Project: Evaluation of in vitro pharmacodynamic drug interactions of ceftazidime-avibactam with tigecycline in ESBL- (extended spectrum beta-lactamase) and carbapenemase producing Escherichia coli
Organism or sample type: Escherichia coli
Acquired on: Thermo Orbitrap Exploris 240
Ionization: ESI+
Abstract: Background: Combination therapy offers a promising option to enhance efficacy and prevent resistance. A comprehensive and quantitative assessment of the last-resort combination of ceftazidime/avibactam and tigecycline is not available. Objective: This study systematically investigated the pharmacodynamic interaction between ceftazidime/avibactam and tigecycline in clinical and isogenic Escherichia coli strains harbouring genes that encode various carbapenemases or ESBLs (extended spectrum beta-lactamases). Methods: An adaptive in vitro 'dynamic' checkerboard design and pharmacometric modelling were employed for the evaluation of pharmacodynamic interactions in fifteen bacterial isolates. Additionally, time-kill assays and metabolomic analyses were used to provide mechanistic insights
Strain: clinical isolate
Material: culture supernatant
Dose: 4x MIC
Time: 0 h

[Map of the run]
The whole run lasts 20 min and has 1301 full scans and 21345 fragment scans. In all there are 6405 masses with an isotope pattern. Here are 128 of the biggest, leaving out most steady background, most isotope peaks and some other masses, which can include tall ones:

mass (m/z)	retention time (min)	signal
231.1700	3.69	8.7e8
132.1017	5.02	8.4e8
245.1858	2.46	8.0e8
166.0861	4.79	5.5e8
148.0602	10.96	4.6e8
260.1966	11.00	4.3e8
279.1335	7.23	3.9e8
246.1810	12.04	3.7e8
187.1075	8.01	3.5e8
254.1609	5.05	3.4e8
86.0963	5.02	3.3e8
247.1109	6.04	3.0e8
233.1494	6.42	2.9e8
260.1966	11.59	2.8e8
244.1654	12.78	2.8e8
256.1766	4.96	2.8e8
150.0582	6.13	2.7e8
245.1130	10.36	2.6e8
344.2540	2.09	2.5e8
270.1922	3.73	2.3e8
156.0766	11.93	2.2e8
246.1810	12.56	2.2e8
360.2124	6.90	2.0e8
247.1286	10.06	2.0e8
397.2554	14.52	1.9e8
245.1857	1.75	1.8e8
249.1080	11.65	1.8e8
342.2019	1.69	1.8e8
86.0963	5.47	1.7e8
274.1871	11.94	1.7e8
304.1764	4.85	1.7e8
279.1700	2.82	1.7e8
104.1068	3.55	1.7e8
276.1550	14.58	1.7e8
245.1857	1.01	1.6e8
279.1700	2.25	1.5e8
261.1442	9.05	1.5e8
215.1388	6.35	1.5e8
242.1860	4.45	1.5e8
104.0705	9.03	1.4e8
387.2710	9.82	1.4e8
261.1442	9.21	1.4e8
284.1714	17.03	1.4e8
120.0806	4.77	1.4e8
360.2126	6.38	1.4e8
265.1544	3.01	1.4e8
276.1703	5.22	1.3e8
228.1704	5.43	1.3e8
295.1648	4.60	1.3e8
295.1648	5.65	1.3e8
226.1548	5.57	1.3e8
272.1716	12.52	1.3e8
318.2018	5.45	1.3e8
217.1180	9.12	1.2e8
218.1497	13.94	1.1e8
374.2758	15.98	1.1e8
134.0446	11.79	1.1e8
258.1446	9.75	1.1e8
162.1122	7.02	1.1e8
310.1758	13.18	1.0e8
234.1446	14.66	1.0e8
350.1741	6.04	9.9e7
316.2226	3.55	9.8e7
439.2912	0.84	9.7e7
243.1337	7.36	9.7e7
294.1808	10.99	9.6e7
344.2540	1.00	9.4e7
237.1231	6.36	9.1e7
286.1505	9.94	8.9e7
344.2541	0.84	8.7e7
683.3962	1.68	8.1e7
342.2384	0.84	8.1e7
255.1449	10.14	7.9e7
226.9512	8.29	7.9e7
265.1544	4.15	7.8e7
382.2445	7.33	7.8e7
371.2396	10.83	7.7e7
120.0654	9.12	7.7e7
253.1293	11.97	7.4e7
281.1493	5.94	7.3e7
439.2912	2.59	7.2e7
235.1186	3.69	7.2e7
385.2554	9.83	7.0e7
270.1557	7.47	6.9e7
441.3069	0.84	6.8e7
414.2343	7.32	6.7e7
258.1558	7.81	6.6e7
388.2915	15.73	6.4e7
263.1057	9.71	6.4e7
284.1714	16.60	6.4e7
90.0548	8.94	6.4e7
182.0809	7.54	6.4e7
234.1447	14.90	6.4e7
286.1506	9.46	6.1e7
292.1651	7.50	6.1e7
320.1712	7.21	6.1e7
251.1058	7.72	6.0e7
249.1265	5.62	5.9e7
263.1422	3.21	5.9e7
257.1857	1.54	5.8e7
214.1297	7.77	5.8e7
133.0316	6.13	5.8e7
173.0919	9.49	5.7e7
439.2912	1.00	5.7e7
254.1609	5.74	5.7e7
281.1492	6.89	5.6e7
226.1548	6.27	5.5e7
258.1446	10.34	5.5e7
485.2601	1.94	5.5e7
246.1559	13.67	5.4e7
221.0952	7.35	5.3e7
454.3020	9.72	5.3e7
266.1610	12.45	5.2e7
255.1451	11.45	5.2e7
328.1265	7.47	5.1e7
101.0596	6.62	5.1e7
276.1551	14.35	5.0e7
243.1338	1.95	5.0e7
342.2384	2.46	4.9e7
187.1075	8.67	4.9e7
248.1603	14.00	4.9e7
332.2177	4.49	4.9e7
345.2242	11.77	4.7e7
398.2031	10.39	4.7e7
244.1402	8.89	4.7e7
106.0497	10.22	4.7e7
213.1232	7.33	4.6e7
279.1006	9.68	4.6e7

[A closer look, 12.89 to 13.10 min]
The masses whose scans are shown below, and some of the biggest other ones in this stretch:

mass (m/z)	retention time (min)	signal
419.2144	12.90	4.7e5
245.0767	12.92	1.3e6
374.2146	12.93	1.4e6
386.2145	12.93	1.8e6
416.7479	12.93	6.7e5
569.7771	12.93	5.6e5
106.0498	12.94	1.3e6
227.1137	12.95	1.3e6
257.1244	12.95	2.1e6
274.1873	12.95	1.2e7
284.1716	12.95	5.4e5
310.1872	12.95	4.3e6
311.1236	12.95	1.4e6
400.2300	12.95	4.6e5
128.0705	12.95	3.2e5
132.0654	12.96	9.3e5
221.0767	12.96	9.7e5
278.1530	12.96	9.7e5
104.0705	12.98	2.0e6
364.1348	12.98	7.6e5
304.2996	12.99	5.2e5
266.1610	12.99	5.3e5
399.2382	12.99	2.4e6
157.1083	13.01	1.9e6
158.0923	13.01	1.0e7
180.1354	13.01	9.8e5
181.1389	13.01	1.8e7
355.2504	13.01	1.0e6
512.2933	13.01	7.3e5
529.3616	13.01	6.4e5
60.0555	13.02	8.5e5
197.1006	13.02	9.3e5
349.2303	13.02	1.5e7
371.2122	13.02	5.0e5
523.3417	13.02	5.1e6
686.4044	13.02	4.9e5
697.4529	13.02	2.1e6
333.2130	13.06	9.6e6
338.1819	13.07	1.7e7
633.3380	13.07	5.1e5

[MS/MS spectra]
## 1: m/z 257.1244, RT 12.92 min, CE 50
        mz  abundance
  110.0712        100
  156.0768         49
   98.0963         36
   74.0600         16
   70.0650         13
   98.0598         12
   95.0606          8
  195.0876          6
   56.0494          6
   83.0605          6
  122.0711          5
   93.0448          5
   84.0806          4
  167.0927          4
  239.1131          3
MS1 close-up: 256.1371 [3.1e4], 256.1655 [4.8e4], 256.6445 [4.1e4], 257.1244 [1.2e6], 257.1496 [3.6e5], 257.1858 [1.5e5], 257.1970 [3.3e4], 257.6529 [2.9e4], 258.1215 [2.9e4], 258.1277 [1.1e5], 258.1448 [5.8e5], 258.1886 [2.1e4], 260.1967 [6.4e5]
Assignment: Likely Thr-His, CC(O)C(N)C(=O)NC(Cc1cnc[nH]1)C(=O)O or a close isomer (C10H16N4O4, [M+H]+). (p = 0.72). Likely class: Carboxylic acids and derivatives.
Assigned peaks:
  56.0494: C3H6N+
  70.0650: C4H8N+ loss of C6H9N3O4
  74.0600: C3H8NO+ loss of C7H9N3O3
  83.0605: C4H7N2+ loss of C6H10N2O4
  84.0806: C5H10N+ loss of C5H7N3O4
  93.0448: C5H5N2+ loss of C5H12N2O4
  95.0606: C5H7N2+ loss of C5H10N2O4
  98.0598: C5H8NO+ loss of C5H9N3O3
  98.0963: C6H12N+ loss of C4H5N3O4
  110.0712: C5H8N3+ loss of C5H9NO4
  122.0711: C6H8N3+ loss of C4H9NO4
  156.0768: C6H10N3O2+ loss of C4H7NO2
  167.0927: C7H11N4O+ loss of C3H6O3
  195.0876: C8H11N4O2+ loss of C2H6O2

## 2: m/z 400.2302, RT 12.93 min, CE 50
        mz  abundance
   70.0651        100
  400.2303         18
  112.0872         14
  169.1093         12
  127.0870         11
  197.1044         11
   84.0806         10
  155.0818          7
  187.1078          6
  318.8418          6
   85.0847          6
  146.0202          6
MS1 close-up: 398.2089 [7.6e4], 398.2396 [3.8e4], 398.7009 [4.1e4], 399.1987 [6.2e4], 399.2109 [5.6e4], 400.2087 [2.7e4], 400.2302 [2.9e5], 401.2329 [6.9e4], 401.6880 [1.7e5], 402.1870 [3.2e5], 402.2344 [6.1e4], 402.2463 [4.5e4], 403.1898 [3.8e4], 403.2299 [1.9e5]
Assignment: Likely formula C16H29N7O5 ([M+H]+, ion C16H30N7O5+). (p = 0.83). Likely class: Polypeptides.
Assigned peaks:
  70.0651: C4H8N+
  84.0806: C5H10N+
  112.0872: C5H10N3+
  127.0870: C6H11N2O+
  155.0818: C7H11N2O2+
  187.1078: C8H15N2O3+
  197.1044: C10H15NO3+•
  400.2303: C16H30N7O5+ (precursor)

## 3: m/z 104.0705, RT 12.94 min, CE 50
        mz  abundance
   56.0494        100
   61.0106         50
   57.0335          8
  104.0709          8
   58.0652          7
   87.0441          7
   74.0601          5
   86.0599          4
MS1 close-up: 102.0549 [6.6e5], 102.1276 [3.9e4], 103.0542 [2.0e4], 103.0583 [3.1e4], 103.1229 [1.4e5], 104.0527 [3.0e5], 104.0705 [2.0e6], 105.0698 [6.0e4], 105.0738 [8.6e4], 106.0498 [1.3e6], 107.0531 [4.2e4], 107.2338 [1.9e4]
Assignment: Likely formula C4H9NO2 ([M+H]+, ion C4H10NO2+). (p = 0.86).
Chance of each structure for C4H9NO2 [M+H]+:
  (3-aminooxetan-3-yl)methanol, NC1(CO)COC1 (11%)
  other (89%)
Assigned peaks:
  56.0494: C3H6N+ loss of CH4O2
  57.0335: C3H5O+ loss of CH5NO
  58.0652: C3H8N+ loss of CH2O2
  74.0601: C3H8NO+ loss of CH2O
  86.0599: C4H8NO+ loss of H2O
  87.0441: C4H7O2+ loss of NH3
  104.0709: C4H10NO2+ (precursor)

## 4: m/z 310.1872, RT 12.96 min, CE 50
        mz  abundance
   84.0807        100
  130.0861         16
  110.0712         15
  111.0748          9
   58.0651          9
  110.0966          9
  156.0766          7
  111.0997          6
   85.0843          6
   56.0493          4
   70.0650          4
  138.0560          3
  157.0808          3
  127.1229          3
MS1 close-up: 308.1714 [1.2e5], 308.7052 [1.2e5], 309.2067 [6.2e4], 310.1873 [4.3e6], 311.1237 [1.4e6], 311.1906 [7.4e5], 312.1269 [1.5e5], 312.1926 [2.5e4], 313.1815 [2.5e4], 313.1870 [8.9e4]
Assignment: Candidate ion formulas, none certain: C14H24N5O3+, score 0.85. Top candidate: [M+H]+ of C14H23N5O3. Under C14H24N5O3+: fragments: 156.0766 C6H10N3O2+, 130.0861 C6H12NO2+, 110.0966 C7H12N+, 110.0712 C5H8N3+, 84.0807 C5H10N+, 58.0651 C3H8N+, 56.0493 C3H6N+. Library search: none.

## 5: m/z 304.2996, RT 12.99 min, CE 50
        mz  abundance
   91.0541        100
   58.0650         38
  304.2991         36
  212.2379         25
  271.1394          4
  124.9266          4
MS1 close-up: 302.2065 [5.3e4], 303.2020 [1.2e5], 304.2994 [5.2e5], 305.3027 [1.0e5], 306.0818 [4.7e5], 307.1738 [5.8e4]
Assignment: [M]+ of C21H38N: Benzododecinium, CCCCCCCCCCCC[N+](C)(C)Cc1ccccc1, or an isomer much like it. (p = 0.97). Likely class: Benzene and substituted derivatives.
Assigned peaks:
  58.0650: C3H8N+
  91.0541: C7H7+
  212.2379: C14H30N+ loss of C7H8
  304.2991: C21H38N+ (precursor)

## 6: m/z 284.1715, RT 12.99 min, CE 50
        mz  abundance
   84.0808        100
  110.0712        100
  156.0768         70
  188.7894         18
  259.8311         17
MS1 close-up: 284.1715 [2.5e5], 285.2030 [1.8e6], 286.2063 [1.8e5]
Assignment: Likely lysylhistidine, NCCCCC(N)C(=O)NC(Cc1cnc[nH]1)C(=O)O or a close isomer (C12H21N5O3, [M+H]+). (p = 0.71). Likely class: Carboxylic acids and derivatives.
Assigned peaks:
  84.0808: C5H10N+
  110.0712: C5H8N3+ loss of C7H14N2O3
  156.0768: C6H10N3O2+ loss of C6H12N2O

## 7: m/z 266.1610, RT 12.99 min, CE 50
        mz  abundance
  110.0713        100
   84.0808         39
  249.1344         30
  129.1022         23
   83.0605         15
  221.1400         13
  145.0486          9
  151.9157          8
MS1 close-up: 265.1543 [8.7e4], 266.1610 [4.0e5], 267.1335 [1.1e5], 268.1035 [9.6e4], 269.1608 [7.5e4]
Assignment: Composition C12H20N5O2+; not identified further. (p = 0.95). Likely class: Carboxylic acids and derivatives.
Assigned peaks:
  83.0605: C4H7N2+ loss of C8H13N3O2
  84.0808: C5H10N+ loss of C7H10N4O2
  110.0713: C5H8N3+ loss of C7H12N2O2
  129.1022: C6H13N2O+ loss of C6H7N3O
  249.1344: C12H17N4O2+ loss of NH3

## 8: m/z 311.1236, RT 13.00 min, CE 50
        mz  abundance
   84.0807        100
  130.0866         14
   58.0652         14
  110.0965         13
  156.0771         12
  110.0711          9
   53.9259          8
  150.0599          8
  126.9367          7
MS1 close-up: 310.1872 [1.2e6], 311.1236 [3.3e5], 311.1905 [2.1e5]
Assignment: Candidate ion formulas, none certain: C14H19N2O6+, score 0.72. Top candidate: [M+H]+ of C14H18N2O6. Under C14H19N2O6+: peaks explained: 130.0866 C6H12NO2+, 110.0965 C7H12N+, 84.0807 C5H10N+, 58.0652 C3H8N+. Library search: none.

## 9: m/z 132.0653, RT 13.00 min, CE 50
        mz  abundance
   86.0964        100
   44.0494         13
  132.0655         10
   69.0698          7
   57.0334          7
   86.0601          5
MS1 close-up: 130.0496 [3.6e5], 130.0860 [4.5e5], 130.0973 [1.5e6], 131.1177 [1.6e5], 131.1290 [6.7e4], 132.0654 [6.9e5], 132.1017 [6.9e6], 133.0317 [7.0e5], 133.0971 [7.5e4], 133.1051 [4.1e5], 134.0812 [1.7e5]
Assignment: Composition C5H10NO3+; not identified further. Much of the strong signal is not assigned to this ion. The spectrum may be mixed.

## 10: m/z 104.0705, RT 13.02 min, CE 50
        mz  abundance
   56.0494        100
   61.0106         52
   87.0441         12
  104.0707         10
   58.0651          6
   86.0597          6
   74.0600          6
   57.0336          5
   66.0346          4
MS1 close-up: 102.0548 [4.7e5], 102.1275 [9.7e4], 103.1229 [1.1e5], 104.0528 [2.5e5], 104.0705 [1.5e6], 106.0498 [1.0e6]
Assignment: Likely formula C4H9NO2 ([M+H]+, ion C4H10NO2+). (p = 0.86).
Chance of each structure for C4H9NO2 [M+H]+:
  (3-aminooxetan-3-yl)methanol, NC1(CO)COC1 (11%)
  other (89%)
Assigned peaks:
  56.0494: C3H6N+ loss of CH4O2
  57.0336: C3H5O+ loss of CH5NO
  58.0651: C3H8N+ loss of CH2O2
  74.0600: C3H8NO+ loss of CH2O
  86.0597: C4H8NO+ loss of H2O
  87.0441: C4H7O2+ loss of NH3
  104.0707: C4H10NO2+ (precursor)

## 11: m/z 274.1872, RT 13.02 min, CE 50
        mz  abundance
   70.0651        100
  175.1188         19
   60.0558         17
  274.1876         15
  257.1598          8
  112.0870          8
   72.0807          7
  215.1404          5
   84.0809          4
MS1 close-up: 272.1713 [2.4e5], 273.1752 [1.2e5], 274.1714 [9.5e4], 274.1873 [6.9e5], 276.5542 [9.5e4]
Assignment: Level 3: related to the [M+H]+ ion of 2-(2-amino-5-carbamimidamidopentanamido)-3-methylpentanoic acid, CCC(C)C(NC(=O)C(N)CCCN=C(N)N)C(=O)O, with -CH2 (-14.0157 Da). Likely C11H23N5O3, observed as [M+H]+. Reads as one CH2 fewer (demethylated form or lower homolog). The link is tentative.
Assigned peaks:
  70.0651: C4H8N+
  72.0807: C4H10N+
  84.0809: C5H10N+ loss of C6H14N4O3
  112.0870: C5H10N3+ loss of C6H14N2O3
  175.1188: C6H15N4O2+ loss of C5H9NO
  257.1598: C11H21N4O3+ loss of NH3
  274.1876: C11H24N5O3+ (precursor)

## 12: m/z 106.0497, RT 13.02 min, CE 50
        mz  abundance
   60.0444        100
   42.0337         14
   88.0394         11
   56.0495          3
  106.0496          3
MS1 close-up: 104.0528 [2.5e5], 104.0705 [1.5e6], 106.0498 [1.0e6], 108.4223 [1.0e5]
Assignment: Tentatively SERINE, NC(CO)C(=O)O or a related isomer (C3H7NO3, [M+H]+). (p = 0.53). Likely class: Carboxylic acids and derivatives.
Chance of each structure for C3H7NO3 [M+H]+:
  SERINE, NC(CO)C(=O)O (36%)
  other (64%)
Assigned peaks:
  42.0337: C2H4N+ loss of CH2O2 + H2O
  60.0444: C2H6NO+ loss of CH2O2
  88.0394: C3H6NO2+ loss of H2O
  106.0496: C3H8NO3+ (precursor)

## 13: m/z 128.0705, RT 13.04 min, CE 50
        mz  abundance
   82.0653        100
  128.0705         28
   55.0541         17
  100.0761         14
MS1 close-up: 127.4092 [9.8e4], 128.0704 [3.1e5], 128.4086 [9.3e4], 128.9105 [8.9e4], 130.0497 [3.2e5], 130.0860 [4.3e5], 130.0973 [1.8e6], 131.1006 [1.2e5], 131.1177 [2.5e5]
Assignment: Composition C6H10NO2+; not identified further. (p = 1.00).
Chance of each structure:
  O=C(O)C1=NCCCC1 as [M+H]+ (31%)
  Isoguvacine, O=C(O)C1=CCNCC1 as [M+H]+ (7%)
  O=C(O)C1CCC(O)CN1 as [M+H-H2O]+ (4%)
  4-Methylene-proline, C=C1CNC(C(=O)O)C1 as [M+H]+ (4%)
  other (54%)
Assigned peaks:
  55.0541: C4H7+ loss of C2H3NO2
  82.0653: C5H8N+ loss of CH2O2
  100.0761: C5H10NO+ loss of CO
  128.0705: C6H10NO2+ (precursor)

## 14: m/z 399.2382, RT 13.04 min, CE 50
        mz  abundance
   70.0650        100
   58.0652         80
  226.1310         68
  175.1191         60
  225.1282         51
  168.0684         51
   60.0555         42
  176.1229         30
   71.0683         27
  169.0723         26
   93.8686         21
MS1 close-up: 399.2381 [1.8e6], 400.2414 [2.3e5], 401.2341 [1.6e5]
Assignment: By mass alone: 169.0723 C6H9N4O2+, 70.0650 C4H8N+, 58.0652 C3H8N+. Possible markers: 70.0650 (proline immonium). Candidate ion formulas, none certain: C22H31N4O3+, score 0.08. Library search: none.

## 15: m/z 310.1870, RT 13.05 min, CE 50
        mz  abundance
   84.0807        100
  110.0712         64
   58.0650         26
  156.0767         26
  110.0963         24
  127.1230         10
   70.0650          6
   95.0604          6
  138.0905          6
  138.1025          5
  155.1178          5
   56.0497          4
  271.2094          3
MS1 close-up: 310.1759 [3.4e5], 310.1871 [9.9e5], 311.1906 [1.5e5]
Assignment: C14H24N5O3+ fits the precursor's mass; [M+H]+ of C14H23N5O3. Structure not assigned.
Assigned peaks:
  56.0497: C3H6N+
  58.0650: C3H8N+
  70.0650: C4H8N+
  84.0807: C5H10N+
  95.0604: C5H7N2+
  110.0712: C5H8N3+
  110.0963: C7H12N+
  127.1230: C7H15N2+ loss of C7H9N3O3
  138.0905: C8H12NO+ loss of C6H12N4O2
  138.1025: C7H12N3+ loss of C7H12N2O3
  155.1178: C8H15N2O+ loss of C6H9N3O2
  156.0767: C6H10N3O2+ loss of C8H14N2O

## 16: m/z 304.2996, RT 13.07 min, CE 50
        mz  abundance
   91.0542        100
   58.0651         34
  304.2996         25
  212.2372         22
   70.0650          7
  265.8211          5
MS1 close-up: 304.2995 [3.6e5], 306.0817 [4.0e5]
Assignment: Composition C21H38N+; not identified further. (p = 1.00). Likely class: Benzene and substituted derivatives.
Assigned peaks:
  58.0651: C3H8N+
  70.0650: C4H8N+
  91.0542: C7H7+
  212.2372: C14H30N+ loss of C7H8
  304.2996: C21H38N+ (precursor)

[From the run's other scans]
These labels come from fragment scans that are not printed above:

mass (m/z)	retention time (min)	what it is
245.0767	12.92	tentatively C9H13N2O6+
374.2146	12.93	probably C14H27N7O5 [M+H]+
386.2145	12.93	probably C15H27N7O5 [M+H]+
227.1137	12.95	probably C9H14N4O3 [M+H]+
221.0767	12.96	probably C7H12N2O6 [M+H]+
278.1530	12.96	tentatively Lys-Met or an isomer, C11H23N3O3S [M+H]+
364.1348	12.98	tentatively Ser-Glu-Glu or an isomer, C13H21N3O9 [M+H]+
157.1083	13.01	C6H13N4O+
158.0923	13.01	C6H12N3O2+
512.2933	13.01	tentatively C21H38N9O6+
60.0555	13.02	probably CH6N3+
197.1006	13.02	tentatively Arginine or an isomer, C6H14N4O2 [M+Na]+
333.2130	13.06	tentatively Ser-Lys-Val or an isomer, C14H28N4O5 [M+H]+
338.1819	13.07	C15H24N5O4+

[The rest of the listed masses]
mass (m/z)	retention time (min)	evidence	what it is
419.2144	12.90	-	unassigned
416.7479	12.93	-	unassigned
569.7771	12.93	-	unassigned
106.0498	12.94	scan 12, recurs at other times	tentatively SERINE or an isomer, C3H7NO3 [M+H]+ (perhaps background, or a peak's tail)
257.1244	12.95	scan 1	likely Thr-His or an isomer, C10H16N4O4 [M+H]+
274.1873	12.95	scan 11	probably C11H23N5O3 [M+H]+
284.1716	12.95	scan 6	likely lysylhistidine or an isomer, C12H21N5O3 [M+H]+
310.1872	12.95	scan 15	probably C14H23N5O3 [M+H]+
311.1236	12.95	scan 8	unassigned
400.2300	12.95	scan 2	probably C16H29N7O5 [M+H]+
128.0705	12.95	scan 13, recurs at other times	C6H10NO2+ (perhaps background, or a peak's tail)
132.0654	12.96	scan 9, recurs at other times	probably C5H10NO3+ (the spectrum may be mixed) (perhaps background, or a peak's tail)
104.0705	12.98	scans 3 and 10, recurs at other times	probably C4H9NO2 [M+H]+ (perhaps background, or a peak's tail)
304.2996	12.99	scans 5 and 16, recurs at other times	Benzododecinium or an isomer, C21H38N [M]+, usually a lab contaminant (perhaps background, or a peak's tail)
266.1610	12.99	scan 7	C12H20N5O2+
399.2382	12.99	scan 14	unassigned
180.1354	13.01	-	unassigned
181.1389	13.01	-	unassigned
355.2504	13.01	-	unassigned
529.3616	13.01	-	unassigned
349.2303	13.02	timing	probably [2M+H]+ of the molecule that gives 197.1006 (tentatively Arginine or an isomer)
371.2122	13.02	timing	probably [2M+Na]+ of the molecule that gives 197.1006 (tentatively Arginine or an isomer)
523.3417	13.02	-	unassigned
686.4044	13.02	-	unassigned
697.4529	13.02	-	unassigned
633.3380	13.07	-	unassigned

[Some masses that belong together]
- At 13.02 min, 3 masses probably come from one molecule, tentatively Arginine or an isomer (C6H14N4O2): 197.1006 [M+Na]+, 349.2303 [2M+H]+ and 371.2122 [2M+Na]+.